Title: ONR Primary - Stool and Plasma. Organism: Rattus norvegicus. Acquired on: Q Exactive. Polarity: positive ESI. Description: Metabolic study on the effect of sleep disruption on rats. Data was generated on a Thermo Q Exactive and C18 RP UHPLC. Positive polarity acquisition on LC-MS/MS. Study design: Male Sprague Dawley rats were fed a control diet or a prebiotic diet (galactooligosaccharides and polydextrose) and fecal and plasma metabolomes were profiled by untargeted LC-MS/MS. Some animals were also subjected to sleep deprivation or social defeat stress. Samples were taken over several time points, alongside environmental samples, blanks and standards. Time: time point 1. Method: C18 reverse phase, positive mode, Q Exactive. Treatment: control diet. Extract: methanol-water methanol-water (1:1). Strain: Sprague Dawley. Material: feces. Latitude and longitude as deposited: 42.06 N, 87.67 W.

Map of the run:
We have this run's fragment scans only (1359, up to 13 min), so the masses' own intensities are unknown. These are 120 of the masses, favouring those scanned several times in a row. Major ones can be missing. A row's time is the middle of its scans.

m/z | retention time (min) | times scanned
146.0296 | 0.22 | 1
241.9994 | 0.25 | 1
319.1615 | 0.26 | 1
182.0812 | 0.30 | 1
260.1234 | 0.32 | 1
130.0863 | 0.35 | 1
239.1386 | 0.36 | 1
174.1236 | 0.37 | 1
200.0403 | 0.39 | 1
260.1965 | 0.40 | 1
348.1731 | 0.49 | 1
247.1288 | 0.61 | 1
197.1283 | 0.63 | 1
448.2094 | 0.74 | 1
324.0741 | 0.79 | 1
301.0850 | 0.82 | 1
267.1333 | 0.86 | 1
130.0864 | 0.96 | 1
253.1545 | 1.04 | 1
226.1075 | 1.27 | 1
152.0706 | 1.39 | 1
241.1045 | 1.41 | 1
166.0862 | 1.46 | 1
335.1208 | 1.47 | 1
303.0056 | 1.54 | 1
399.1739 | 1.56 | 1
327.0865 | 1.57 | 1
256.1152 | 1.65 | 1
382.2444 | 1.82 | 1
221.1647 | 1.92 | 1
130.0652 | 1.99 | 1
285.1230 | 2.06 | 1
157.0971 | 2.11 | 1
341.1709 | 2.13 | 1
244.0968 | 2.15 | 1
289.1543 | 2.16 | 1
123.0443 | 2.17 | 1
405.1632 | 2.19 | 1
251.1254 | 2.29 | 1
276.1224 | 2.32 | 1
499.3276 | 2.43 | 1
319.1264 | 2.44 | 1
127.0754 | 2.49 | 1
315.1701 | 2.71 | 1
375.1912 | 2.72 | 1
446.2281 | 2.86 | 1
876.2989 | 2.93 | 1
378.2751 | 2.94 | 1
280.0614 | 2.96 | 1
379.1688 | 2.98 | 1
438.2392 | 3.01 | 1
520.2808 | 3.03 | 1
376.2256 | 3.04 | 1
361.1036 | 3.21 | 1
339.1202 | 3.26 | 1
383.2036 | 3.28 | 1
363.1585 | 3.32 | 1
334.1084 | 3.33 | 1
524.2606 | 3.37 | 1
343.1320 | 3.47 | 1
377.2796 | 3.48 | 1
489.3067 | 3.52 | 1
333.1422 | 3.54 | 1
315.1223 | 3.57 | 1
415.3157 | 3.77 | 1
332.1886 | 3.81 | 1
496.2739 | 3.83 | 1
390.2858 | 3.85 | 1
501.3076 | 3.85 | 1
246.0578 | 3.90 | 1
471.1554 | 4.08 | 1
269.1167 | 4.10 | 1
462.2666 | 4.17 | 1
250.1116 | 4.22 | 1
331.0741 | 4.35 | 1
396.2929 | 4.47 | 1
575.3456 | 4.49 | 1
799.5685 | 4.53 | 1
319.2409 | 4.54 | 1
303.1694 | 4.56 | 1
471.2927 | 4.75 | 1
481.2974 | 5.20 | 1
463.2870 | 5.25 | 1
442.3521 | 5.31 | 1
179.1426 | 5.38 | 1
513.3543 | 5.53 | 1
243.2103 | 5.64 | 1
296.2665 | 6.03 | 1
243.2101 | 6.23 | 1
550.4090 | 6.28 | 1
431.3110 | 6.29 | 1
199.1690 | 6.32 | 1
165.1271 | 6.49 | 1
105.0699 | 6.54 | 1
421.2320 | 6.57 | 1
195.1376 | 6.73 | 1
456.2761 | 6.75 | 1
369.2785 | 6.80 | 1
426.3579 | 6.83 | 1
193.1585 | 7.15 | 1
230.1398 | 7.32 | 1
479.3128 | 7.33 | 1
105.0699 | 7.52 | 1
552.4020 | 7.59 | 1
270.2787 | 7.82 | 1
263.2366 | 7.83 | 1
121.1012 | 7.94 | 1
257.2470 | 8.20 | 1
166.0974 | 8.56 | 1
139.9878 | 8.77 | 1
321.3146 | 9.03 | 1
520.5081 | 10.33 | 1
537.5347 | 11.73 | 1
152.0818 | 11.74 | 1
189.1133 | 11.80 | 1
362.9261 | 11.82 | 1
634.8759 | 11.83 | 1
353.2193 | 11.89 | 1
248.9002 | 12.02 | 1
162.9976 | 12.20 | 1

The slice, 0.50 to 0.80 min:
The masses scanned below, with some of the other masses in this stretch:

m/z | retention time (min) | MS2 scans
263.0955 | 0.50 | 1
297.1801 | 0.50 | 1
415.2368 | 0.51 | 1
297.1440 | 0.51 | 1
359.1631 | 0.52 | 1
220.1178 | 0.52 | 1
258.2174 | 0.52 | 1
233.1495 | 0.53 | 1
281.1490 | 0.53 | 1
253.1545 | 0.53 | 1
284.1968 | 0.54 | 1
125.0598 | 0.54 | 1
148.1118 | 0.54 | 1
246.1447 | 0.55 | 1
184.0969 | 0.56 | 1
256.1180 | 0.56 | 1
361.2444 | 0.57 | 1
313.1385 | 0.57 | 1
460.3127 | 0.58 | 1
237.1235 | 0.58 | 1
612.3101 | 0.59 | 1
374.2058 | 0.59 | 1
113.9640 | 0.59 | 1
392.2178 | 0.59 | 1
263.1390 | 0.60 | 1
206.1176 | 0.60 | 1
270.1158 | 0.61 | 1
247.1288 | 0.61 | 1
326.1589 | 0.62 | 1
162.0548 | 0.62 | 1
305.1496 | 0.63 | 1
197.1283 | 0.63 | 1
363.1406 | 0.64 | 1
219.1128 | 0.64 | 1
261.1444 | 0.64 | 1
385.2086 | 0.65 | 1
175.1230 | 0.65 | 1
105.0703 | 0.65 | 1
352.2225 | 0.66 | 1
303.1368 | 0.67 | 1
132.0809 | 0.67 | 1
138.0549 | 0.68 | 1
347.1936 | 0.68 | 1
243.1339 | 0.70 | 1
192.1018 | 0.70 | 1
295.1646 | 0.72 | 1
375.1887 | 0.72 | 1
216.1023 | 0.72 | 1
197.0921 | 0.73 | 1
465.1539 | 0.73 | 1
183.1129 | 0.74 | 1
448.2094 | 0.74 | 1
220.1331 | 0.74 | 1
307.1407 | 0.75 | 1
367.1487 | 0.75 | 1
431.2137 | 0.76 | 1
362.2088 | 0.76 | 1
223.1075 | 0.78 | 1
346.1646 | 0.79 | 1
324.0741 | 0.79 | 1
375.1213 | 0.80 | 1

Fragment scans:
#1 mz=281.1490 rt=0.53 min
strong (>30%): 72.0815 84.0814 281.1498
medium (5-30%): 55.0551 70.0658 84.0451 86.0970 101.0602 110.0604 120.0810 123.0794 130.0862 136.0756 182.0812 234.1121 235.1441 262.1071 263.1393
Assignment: Tentatively Val-Tyr, CC(C)C(N)C(=O)NC(Cc1ccc(O)cc1)C(=O)O or a related isomer (C14H20N2O4, [M+H]+). Confidence 0.68. Class: Carboxylic acids and derivatives.
Peaks:
  55.0551 = C4H7+
  70.0658 = C4H8N+
  72.0815 = C4H10N+
  84.0451 = C4H6NO+
  84.0814 = C5H10N+
  86.0970 = C5H12N+
  101.0602 = C5H9O2+
  110.0604 = C6H8NO+
  120.0810 = C8H10N+
  130.0862 = C6H12NO2+
  136.0756 = C8H10NO+
  182.0812 = C9H12NO3+ (C5H9NO lost)
  234.1121 = C13H16NO3+ (CH5NO lost)
  235.1441 = C13H19N2O2+ (CH2O2 lost)
  263.1393 = C14H19N2O3+ (H2O lost)
  281.1498 = precursor

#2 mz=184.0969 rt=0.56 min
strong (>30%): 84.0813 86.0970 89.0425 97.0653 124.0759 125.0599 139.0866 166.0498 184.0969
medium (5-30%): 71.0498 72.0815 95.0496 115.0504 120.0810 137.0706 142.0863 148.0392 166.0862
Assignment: Tentative composition C9H14NO3+. Confidence 0.78.
Peaks:
  71.0498 = C4H7O+
  72.0815 = C4H10N+
  84.0813 = C5H10N+
  86.0970 = C5H12N+ (C4H2O3 lost)
  95.0496 = C6H7O+ (C3H7NO2 lost)
  97.0653 = C6H9O+ (C3H5NO2 lost)
  120.0810 = C8H10N+ (CH2O2 + H2O lost)
  124.0759 = C7H10NO+ (C2H4O2 lost)
  125.0599 = C7H9O2+ (C2H5NO lost)
  142.0863 = C7H12NO2+ (C2H2O lost)
  166.0862 = C9H12NO2+ (H2O lost)
  184.0969 = precursor

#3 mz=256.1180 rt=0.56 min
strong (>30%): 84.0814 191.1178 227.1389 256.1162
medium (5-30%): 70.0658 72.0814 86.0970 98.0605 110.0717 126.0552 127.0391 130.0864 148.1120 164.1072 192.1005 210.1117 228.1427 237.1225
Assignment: Tentative composition C12H18NO5+. Confidence 0.52.
Peaks:
  70.0658 = C4H8N+
  72.0814 = C4H10N+
  84.0814 = C5H10N+
  86.0970 = C5H12N+
  98.0605 = C5H8NO+
  126.0552 = C6H8NO2+
  127.0391 = C6H7O3+
  130.0864 = C6H12NO2+
  148.1120 = C10H14N+
  164.1072 = C10H14NO+ (C2H4O4 lost)
  256.1162 = precursor

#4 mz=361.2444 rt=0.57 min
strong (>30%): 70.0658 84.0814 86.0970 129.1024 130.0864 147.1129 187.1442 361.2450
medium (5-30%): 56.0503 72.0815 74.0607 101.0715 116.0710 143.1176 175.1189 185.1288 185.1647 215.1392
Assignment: Tentatively threonylisoleucyllysine, CCC(C)C(NC(=O)C(N)C(C)O)C(=O)NC(CCCCN)C(=O)O or a related isomer (C16H32N4O5, [M+H]+). Confidence 0.51.
Peaks:
  56.0503 = C3H6N+
  70.0658 = C4H8N+
  72.0815 = C4H10N+
  74.0607 = C3H8NO+
  84.0814 = C5H10N+
  86.0970 = C5H12N+
  101.0715 = C4H9N2O+
  116.0710 = C5H10NO2+
  129.1024 = C6H13N2O+
  130.0864 = C6H12NO2+
  143.1176 = C7H15N2O+
  147.1129 = C6H15N2O2+
  175.1189 = C6H15N4O2+
  185.1288 = C9H17N2O2+
  185.1647 = C10H21N2O+
  187.1442 = C9H19N2O2+
  215.1392 = C10H19N2O3+
  361.2450 = precursor
Candidates for C16H32N4O5 [M+H]+, with the chance of each:
  threonylisoleucyllysine, CCC(C)C(NC(=O)C(N)C(C)O)C(=O)NC(CCCCN)C(=O)O (0.11)
  threonylleucyllysine, CC(C)CC(NC(=O)C(N)C(C)O)C(=O)NC(CCCCN)C(=O)O (0.09)
  not listed (0.80)

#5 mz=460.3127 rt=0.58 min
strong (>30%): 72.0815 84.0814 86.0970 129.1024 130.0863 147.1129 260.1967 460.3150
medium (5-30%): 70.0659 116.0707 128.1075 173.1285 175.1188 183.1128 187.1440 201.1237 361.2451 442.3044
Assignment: C21H42N5O6+; most likely C21H41N5O6 as [M+H]+. No structure assigned. Confidence 0.91. Class: Polypeptides.
Peaks:
  70.0659 = C4H8N+
  72.0815 = C4H10N+
  84.0814 = C5H10N+
  86.0970 = C5H12N+
  116.0707 = C5H10NO2+
  128.1075 = C7H14NO+
  129.1024 = C6H13N2O+
  130.0863 = C6H12NO2+
  147.1129 = C6H15N2O2+
  173.1285 = C8H17N2O2+
  175.1188 = C6H15N4O2+
  183.1128 = C9H15N2O2+
  187.1440 = C9H19N2O2+
  201.1237 = C9H17N2O3+
  260.1967 = C12H26N3O3+
  361.2451 = C16H33N4O5+ (C5H9NO lost)
  442.3044 = C21H40N5O5+ (H2O lost)
  460.3150 = precursor
Candidates for C21H41N5O6 [M+H]+, with the chance of each:
  CC(C)CC(N)C(=O)NC(C(=O)NC(C(=O)NC(CCCCN)C(=O)O)C(C)C)C(C)O (in silico) (0.06)
  CC(C)CC(NC(=O)C(NC(=O)C(N)C(C)C)C(C)O)C(=O)NC(CCCCN)C(=O)O (in silico) (0.04)
  not listed (0.90)

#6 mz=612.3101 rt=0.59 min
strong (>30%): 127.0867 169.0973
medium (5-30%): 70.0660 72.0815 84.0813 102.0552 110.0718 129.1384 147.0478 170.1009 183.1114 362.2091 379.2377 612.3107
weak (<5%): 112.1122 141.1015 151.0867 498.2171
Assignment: Small ions: 169.0973 C8H13N2O2+, 129.1384 C7H17N2+, 127.0867 C6H11N2O+, 110.0718 C5H8N3+, 102.0552 C4H8NO2+, 84.0813 C5H10N+, 72.0815 C4H10N+. Formula: undetermined. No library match.

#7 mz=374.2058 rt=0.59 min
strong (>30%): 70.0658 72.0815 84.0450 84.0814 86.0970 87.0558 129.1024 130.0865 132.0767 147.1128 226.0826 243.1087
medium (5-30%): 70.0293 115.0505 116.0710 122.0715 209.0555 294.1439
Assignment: Small ions: 147.1128 C6H15N2O2+, 130.0865 C6H12NO2+, 129.1024 C6H13N2O+, 122.0715 C6H8N3+, 116.0710 C5H10NO2+, 115.0505 C4H7N2O2+, 87.0558 C3H7N2O+, 86.0970 C5H12N+, 84.0814 C5H10N+, 84.0450 C4H6NO+, 72.0815 C4H10N+, 70.0658 C4H8N+, 70.0293 C3H4NO+. Tentative formulas, best first: C20H28N3O4+, score 0.29. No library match.

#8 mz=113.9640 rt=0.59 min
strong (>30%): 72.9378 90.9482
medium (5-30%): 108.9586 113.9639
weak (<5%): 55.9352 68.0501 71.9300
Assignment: Likely iron adduct ion: FeC2H4NO+. Confidence 0.97.

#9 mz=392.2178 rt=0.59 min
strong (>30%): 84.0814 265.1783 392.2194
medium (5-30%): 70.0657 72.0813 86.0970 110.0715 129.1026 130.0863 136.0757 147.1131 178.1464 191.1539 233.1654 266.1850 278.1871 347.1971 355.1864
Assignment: Neutral losses: CH3NO to 347.1971. Small ions: 147.1131 C6H15N2O2+, 136.0757 C8H10NO+, 130.0863 C6H12NO2+, 129.1026 C6H13N2O+, 110.0715 C5H8N3+, 86.0970 C5H12N+, 84.0814 C5H10N+, 72.0813 C4H10N+, 70.0657 C4H8N+. Tentative formulas, best first: C20H30N3O5+, score 0.40. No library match.

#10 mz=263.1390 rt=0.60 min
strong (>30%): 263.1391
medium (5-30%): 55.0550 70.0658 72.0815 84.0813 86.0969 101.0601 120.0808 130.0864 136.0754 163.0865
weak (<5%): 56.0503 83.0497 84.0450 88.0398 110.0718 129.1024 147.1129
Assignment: Comes out with scan 1, and the two masses fit one molecule, C14H20N2O4, as [M+H]+ there and [M+H-H2O]+ here. That would make the ion C14H19N2O3+.
Peaks:
  55.0550 = C4H7+
  56.0503 = C3H6N+
  70.0658 = C4H8N+
  72.0815 = C4H10N+
  83.0497 = C5H7O+
  84.0450 = C4H6NO+
  84.0813 = C5H10N+
  86.0969 = C5H12N+
  88.0398 = C3H6NO2+
  101.0601 = C5H9O2+
  120.0808 = C8H10N+
  129.1024 = C6H13N2O+
  130.0864 = C6H12NO2+
  136.0754 = C8H10NO+
  147.1129 = C6H15N2O2+
  163.0865 = C9H11N2O+
  263.1391 = precursor

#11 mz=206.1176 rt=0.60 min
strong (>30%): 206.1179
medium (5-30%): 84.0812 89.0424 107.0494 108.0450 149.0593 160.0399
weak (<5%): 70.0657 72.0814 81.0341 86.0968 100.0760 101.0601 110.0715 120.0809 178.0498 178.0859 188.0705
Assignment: The ion is C12H16NO2+. This scan alone may not settle the call. Confidence 0.97.
Peaks:
  70.0657 = C4H8N+
  72.0814 = C4H10N+
  81.0341 = C5H5O+
  84.0812 = C5H10N+
  86.0968 = C5H12N+
  100.0760 = C5H10NO+
  101.0601 = C5H9O2+
  107.0494 = C7H7O+ (C5H9NO lost)
  108.0450 = C6H6NO+ (C6H10O lost)
  120.0809 = C8H10N+ (C4H6O2 lost)
  149.0593 = C9H9O2+ (C3H7N lost)
  178.0859 = C10H12NO2+ (C2H4 lost)
  206.1179 = precursor
Candidates, with the chance of each:
  N-cyclopropyl-3-(4-hydroxyphenyl)propanamide, O=C(CCc1ccc(O)cc1)NC1CC1 as [M+H]+ (0.38)
  O=C(CCc1ccc(O)cc1)NCCCO as [M+H-H2O]+ (in silico) (0.03)
  not listed (0.59)

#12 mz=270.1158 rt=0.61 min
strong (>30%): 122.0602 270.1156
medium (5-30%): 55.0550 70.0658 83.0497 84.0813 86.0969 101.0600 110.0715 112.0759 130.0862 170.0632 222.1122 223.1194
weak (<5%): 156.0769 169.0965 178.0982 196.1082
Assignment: Neutral losses: CH4S to 222.1122. Tentative formulas, best first: C13H20NO3S+, score 0.58. If right, neutral C13H19NO3S, [M+H]+. Assuming C13H20NO3S+: fragment formulas: 222.1122 C12H16NO3+, 170.0632 C8H12NOS+, 130.0862 C6H12NO2+, 122.0602 C7H8NO+, 112.0759 C6H10NO+, 101.0600 C5H9O2+, 86.0969 C5H12N+, 84.0813 C5H10N+, 83.0497 C5H7O+, 70.0658 C4H8N+, 55.0550 C4H7+. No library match.

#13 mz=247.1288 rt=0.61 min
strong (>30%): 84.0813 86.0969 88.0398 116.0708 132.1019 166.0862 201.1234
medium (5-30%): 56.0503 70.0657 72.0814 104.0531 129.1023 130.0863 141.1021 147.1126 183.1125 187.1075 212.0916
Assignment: C10H19N2O5+; most likely C10H18N2O5 as [M+H]+. No structure assigned. Confidence 0.97. Class: Carboxylic acids and derivatives.
Peaks:
  56.0503 = C3H6N+
  70.0657 = C4H8N+
  72.0814 = C4H10N+
  84.0813 = C5H10N+
  86.0969 = C5H12N+
  88.0398 = C3H6NO2+
  116.0708 = C5H10NO2+
  129.1023 = C6H13N2O+
  130.0863 = C6H12NO2+
  132.1019 = C6H14NO2+
  141.1021 = C7H13N2O+
  147.1126 = C6H15N2O2+
  166.0862 = C9H12NO2+
  183.1125 = C9H15N2O2+ (CH2O2 + H2O lost)
  187.1075 = C8H15N2O3+ (C2H4O2 lost)
  201.1234 = C9H17N2O3+ (CH2O2 lost)
  212.0916 = C10H14NO4+ (H2O + NH3 lost)

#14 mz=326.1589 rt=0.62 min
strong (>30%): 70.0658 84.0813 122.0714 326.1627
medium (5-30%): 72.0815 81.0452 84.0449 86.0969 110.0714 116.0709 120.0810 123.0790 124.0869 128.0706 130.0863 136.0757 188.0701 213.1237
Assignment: Small ions: 136.0757 C8H10NO+, 130.0863 C6H12NO2+, 128.0706 C6H10NO2+, 124.0869 C6H10N3+, 122.0714 C6H8N3+, 120.0810 C8H10N+, 116.0709 C5H10NO2+, 110.0714 C5H8N3+, 86.0969 C5H12N+, 84.0813 C5H10N+, 84.0449 C4H6NO+, 81.0452 C4H5N2+, 72.0815 C4H10N+, 70.0658 C4H8N+. Formula: undetermined. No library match.

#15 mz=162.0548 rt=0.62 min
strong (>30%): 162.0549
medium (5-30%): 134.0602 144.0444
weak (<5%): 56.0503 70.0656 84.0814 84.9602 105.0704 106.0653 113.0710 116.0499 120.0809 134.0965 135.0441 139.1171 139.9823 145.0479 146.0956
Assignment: C9H8NO2+; most likely C9H7NO2 as [M+H]+. No structure assigned. Confidence 0.97.
Peaks:
  106.0653 = C7H8N+ (C2O2 lost)
  116.0499 = C8H6N+ (CH2O2 lost)
  134.0602 = C8H8NO+ (CO lost)
  135.0441 = C8H7O2+ (HCN lost)
  144.0444 = C9H6NO+ (H2O lost)
  162.0549 = precursor
Candidates for C9H7NO2 [M+H]+, with the chance of each:
  2,8-Quinolinediol, O=c1ccc2cccc(O)c2[nH]1 (0.11)
  Quinoline-4,8-diol, Oc1ccnc2c(O)cccc12 (0.09)
  1,5-isoquinolinediol, O=c1[nH]ccc2c(O)cccc12 (0.07)
  not listed (0.73)

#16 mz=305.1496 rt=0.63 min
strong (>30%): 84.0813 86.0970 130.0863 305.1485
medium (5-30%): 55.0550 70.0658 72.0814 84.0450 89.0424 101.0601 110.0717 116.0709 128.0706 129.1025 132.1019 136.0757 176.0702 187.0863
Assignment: Tentative composition C16H21N2O4+. Another ion of the same compound would help confirm this. Confidence 0.85.
Peaks:
  55.0550 = C4H7+
  70.0658 = C4H8N+
  72.0814 = C4H10N+
  84.0450 = C4H6NO+
  84.0813 = C5H10N+
  86.0970 = C5H12N+
  101.0601 = C5H9O2+
  116.0709 = C5H10NO2+
  128.0706 = C6H10NO2+
  129.1025 = C6H13N2O+
  130.0863 = C6H12NO2+
  132.1019 = C6H14NO2+
  136.0757 = C8H10NO+
  176.0702 = C10H10NO2+
  187.0863 = C11H11N2O+
  305.1485 = precursor

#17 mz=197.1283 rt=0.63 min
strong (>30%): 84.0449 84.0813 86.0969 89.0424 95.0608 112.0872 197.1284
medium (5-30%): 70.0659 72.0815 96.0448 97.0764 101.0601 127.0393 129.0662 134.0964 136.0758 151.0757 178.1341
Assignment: Tentative composition C10H17N2O2+. Confidence 0.75.
Peaks:
  70.0659 = C4H8N+
  72.0815 = C4H10N+
  84.0449 = C4H6NO+
  84.0813 = C5H10N+
  86.0969 = C5H12N+
  95.0608 = C5H7N2+
  96.0448 = C5H6NO+
  97.0764 = C5H9N2+
  101.0601 = C5H9O2+ (C5H8N2 lost)
  129.0662 = C5H9N2O2+ (C5H8 lost)
  134.0964 = C9H12N+ (CH5NO2 lost)
  136.0758 = C8H10NO+ (C2H7NO lost)
  151.0757 = C9H11O2+ (CH6N2 lost)
  197.1284 = precursor

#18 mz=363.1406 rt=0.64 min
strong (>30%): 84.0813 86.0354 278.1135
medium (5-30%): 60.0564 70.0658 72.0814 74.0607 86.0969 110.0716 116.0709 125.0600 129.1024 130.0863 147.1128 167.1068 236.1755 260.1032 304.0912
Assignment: Small ions: 147.1128 C6H15N2O2+, 130.0863 C6H12NO2+, 129.1024 C6H13N2O+, 125.0600 C7H9O2+, 116.0709 C5H10NO2+, 110.0716 C5H8N3+, 86.0969 C5H12N+, 84.0813 C5H10N+, 74.0607 C3H8NO+, 72.0814 C4H10N+, 70.0658 C4H8N+. Tentative formulas, best first: C15H19N6O5+, score 0.21. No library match.

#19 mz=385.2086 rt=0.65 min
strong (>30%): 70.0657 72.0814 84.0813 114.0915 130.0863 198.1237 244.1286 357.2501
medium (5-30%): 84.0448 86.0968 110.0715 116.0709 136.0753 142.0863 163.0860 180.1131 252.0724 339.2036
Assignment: Neutral losses: CH2O2 to 339.2036. Small ions: 142.0863 C7H12NO2+, 130.0863 C6H12NO2+, 116.0709 C5H10NO2+, 114.0915 C6H12NO+, 110.0715 C5H8N3+, 86.0968 C5H12N+, 84.0813 C5H10N+, 84.0448 C4H6NO+, 72.0814 C4H10N+, 70.0657 C4H8N+. Tentative formulas, best first: C17H29N4O6+, score 0.16. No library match.

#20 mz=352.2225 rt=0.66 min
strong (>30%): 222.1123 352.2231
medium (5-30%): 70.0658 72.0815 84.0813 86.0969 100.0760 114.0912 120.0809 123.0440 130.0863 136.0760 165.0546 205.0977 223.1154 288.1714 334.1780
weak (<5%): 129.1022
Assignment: C18H30N3O4+; most likely C18H29N3O4 as [M+H]+. No structure assigned. Confidence 0.95. Class: Phenols.
Peaks:
  70.0658 = C4H8N+
  72.0815 = C4H10N+
  84.0813 = C5H10N+
  86.0969 = C5H12N+
  100.0760 = C5H10NO+
  114.0912 = C6H12NO+
  120.0809 = C8H10N+
  123.0440 = C7H7O2+
  129.1022 = C6H13N2O+
  130.0863 = C6H12NO2+
  136.0760 = C8H10NO+
  165.0546 = C9H9O3+
  205.0977 = C11H13N2O2+
  222.1123 = C12H16NO3+
  288.1714 = C16H22N3O2+
  352.2231 = precursor
Candidates for C18H29N3O4 [M+H]+, with the chance of each:
  CC(=O)NCCCCNCCCNC(=O)CCc1ccc(O)c(O)c1 (in silico) (0.15)
  CC(=O)NCCCNCCCCNC(=O)CCc1ccc(O)c(O)c1 (in silico) (0.06)
  not listed (0.79)

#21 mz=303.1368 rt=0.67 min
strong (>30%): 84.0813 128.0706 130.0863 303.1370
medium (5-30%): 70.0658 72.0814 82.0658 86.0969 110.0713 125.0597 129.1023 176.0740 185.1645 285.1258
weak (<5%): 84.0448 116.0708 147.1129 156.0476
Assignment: Best formula C13H22N2O4S as [M+H]+; not identified further.
Peaks:
  70.0658 = C4H8N+
  72.0814 = C4H10N+
  82.0658 = C5H8N+
  84.0448 = C4H6NO+
  84.0813 = C5H10N+
  86.0969 = C5H12N+
  116.0708 = C5H10NO2+
  125.0597 = C7H9O2+
  128.0706 = C6H10NO2+
  129.1023 = C6H13N2O+
  130.0863 = C6H12NO2+
  147.1129 = C6H15N2O2+
  176.0740 = C7H14NO2S+
  185.1645 = C10H21N2O+
  303.1370 = precursor

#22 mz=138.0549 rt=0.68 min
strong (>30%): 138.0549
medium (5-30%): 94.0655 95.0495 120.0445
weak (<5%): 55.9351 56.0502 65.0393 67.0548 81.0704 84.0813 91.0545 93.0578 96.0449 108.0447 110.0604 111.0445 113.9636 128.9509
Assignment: The ion is C7H8NO2+. Confidence 1.00.
Peaks:
  56.0502 = C3H6N+ (C4H2O2 lost)
  65.0393 = C5H5+ (C2H3NO2 lost)
  67.0548 = C5H7+ (C2HNO2 lost)
  94.0655 = C6H8N+ (CO2 lost)
  95.0495 = C6H7O+ (HNCO lost)
  96.0449 = C5H6NO+ (C2H2O lost)
  108.0447 = C6H6NO+ (CH2O lost)
  110.0604 = C6H8NO+ (CO lost)
  111.0445 = C6H7O2+ (HCN lost)
  120.0445 = C7H6NO+ (H2O lost)
  138.0549 = precursor

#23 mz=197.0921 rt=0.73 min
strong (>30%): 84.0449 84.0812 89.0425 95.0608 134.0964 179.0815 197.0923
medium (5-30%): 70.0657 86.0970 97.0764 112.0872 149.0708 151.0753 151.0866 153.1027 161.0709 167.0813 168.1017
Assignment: Tentative composition C9H13N2O3+. Confidence 0.80.
Peaks:
  70.0657 = C4H8N+
  84.0449 = C4H6NO+
  84.0812 = C5H10N+
  95.0608 = C5H7N2+
  97.0764 = C5H9N2+
  149.0708 = C8H9N2O+ (CH4O2 lost)
  151.0866 = C8H11N2O+ (CH2O2 lost)
  153.1027 = C8H13N2O+ (CO2 lost)
  161.0709 = C9H9N2O+ (2 H2O lost)
  167.0813 = C8H11N2O2+ (CH2O lost)
  179.0815 = C9H11N2O2+ (H2O lost)
  197.0923 = precursor

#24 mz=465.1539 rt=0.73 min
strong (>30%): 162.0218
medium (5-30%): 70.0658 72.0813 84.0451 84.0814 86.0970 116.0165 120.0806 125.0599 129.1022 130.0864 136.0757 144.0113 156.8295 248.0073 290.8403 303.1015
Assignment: Small ions: 136.0757 C8H10NO+, 130.0864 C6H12NO2+, 129.1022 C6H13N2O+, 125.0599 C7H9O2+, 120.0806 C8H10N+, 86.0970 C5H12N+, 84.0814 C5H10N+, 84.0451 C4H6NO+, 72.0813 C4H10N+, 70.0658 C4H8N+. Tentative formulas, best first: C19H25N6O6S+, score 0.14. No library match.

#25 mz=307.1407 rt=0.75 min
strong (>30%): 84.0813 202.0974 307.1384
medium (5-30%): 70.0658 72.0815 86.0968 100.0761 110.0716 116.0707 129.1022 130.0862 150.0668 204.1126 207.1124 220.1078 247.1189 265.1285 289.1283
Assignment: Small ions: 130.0862 C6H12NO2+, 129.1022 C6H13N2O+, 116.0707 C5H10NO2+, 110.0716 C5H8N3+, 100.0761 C5H10NO+, 86.0968 C5H12N+, 84.0813 C5H10N+, 72.0815 C4H10N+, 70.0658 C4H8N+. Tentative formulas, best first: C14H19N4O4+, score 0.47. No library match.

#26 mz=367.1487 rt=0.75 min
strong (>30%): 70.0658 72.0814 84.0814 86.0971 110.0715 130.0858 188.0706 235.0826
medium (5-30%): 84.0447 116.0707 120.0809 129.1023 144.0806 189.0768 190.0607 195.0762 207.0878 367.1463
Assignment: Tentative composition C17H23N2O7+. This spectrum alone may not be enough to confirm it. Confidence 0.52.
Peaks:
  70.0658 = C4H8N+
  72.0814 = C4H10N+
  84.0447 = C4H6NO+
  84.0814 = C5H10N+
  86.0971 = C5H12N+
  116.0707 = C5H10NO2+
  120.0809 = C8H10N+
  129.1023 = C6H13N2O+
  130.0858 = C6H12NO2+
  144.0806 = C10H10N+
  188.0706 = C11H10NO2+
  195.0762 = C9H11N2O3+
  235.0826 = C9H15O7+
  367.1463 = precursor

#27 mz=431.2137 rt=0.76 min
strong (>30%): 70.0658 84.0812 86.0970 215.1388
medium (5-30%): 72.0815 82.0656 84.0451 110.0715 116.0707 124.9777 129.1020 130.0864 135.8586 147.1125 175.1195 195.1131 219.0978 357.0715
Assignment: Small ions: 147.1125 C6H15N2O2+, 130.0864 C6H12NO2+, 116.0707 C5H10NO2+, 110.0715 C5H8N3+, 86.0970 C5H12N+, 84.0812 C5H10N+, 84.0451 C4H6NO+, 82.0656 C5H8N+, 72.0815 C4H10N+, 70.0658 C4H8N+. Tentative formulas, best first: C18H31N4O8+, score 0.13. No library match.

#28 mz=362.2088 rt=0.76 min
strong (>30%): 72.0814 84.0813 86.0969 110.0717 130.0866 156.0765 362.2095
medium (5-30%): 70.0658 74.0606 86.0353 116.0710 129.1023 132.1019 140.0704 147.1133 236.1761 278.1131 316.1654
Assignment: Small ions: 156.0765 C6H10N3O2+, 147.1133 C6H15N2O2+, 132.1019 C6H14NO2+, 130.0866 C6H12NO2+, 129.1023 C6H13N2O+, 116.0710 C5H10NO2+, 110.0717 C5H8N3+, 86.0969 C5H12N+, 84.0813 C5H10N+, 74.0606 C3H8NO+, 72.0814 C4H10N+, 70.0658 C4H8N+. Formula: undetermined. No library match.

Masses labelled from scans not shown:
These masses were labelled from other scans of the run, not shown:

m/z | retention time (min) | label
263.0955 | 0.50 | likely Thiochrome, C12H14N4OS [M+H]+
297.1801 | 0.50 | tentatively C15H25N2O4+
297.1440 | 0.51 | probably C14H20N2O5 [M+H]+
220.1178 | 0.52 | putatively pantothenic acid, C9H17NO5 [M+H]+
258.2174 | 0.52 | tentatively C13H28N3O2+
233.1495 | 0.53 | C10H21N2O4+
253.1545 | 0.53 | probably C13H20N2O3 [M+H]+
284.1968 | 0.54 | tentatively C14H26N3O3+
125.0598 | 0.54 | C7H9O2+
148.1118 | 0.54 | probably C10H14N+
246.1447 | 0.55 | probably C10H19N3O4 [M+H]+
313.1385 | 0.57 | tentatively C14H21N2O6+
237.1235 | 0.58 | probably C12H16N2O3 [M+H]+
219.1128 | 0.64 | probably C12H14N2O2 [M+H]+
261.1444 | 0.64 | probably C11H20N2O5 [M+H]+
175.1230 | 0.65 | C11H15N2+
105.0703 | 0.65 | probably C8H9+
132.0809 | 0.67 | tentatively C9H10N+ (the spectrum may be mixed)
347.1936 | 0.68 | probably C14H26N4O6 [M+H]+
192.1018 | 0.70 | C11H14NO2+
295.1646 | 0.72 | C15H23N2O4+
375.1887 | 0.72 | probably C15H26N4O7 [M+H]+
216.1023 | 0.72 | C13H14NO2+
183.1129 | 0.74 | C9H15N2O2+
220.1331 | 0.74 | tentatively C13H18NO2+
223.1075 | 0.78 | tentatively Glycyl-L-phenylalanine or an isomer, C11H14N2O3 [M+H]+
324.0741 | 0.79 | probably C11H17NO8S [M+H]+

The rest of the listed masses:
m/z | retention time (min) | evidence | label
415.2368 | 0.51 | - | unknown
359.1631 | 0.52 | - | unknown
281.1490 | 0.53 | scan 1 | tentatively Val-Tyr or an isomer, C14H20N2O4 [M+H]+
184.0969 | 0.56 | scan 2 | tentatively C9H14NO3+
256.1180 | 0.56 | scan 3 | tentatively C12H18NO5+
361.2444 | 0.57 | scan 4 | tentatively threonylisoleucyllysine or an isomer, C16H32N4O5 [M+H]+
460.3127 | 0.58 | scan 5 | probably C21H41N5O6 [M+H]+
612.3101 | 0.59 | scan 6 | unknown
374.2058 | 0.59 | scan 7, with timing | probably [M+Na]+ of the molecule that gives 352.2225 (C18H29N3O4)
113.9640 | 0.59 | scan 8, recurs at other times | probably an iron adduct ion (perhaps background, or a peak's tail)
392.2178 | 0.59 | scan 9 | unknown
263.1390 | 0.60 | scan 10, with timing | probably [M+H-H2O]+ of the molecule that gives 281.1490 (tentatively Val-Tyr or an isomer)
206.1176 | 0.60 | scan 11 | probably C12H16NO2+
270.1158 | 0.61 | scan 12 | unknown
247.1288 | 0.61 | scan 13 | probably C10H18N2O5 [M+H]+
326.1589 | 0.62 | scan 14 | unknown
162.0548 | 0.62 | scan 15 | probably C9H7NO2 [M+H]+
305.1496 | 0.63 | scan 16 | tentatively C16H21N2O4+
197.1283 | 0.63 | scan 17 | tentatively C10H17N2O2+
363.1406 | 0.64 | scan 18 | unknown
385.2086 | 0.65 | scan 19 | unknown
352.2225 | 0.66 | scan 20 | probably C18H29N3O4 [M+H]+
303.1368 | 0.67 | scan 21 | probably C13H22N2O4S [M+H]+
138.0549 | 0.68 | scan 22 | C7H8NO2+
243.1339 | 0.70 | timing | probably [M+H-H2O]+ of the molecule that gives 261.1444 (C11H20N2O5)
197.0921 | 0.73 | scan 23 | tentatively C9H13N2O3+
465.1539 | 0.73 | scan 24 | unknown
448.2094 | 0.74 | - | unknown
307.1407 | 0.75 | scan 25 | unknown
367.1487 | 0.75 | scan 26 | tentatively C17H23N2O7+
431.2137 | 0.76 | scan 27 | unknown
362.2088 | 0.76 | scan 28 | unknown
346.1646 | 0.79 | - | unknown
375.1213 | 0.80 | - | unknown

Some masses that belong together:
- At 0.53 min, 2 masses probably come from one molecule, tentatively Val-Tyr or an isomer (C14H20N2O4): 281.1490 [M+H]+ and 263.1390 [M+H-H2O]+.
- At 0.64 min, 2 masses probably come from one molecule, C11H20N2O5: 261.1444 [M+H]+ and 243.1339 [M+H-H2O]+.
- At 0.66 min, 2 masses probably come from one molecule, C18H29N3O4: 352.2225 [M+H]+ and 374.2058 [M+Na]+.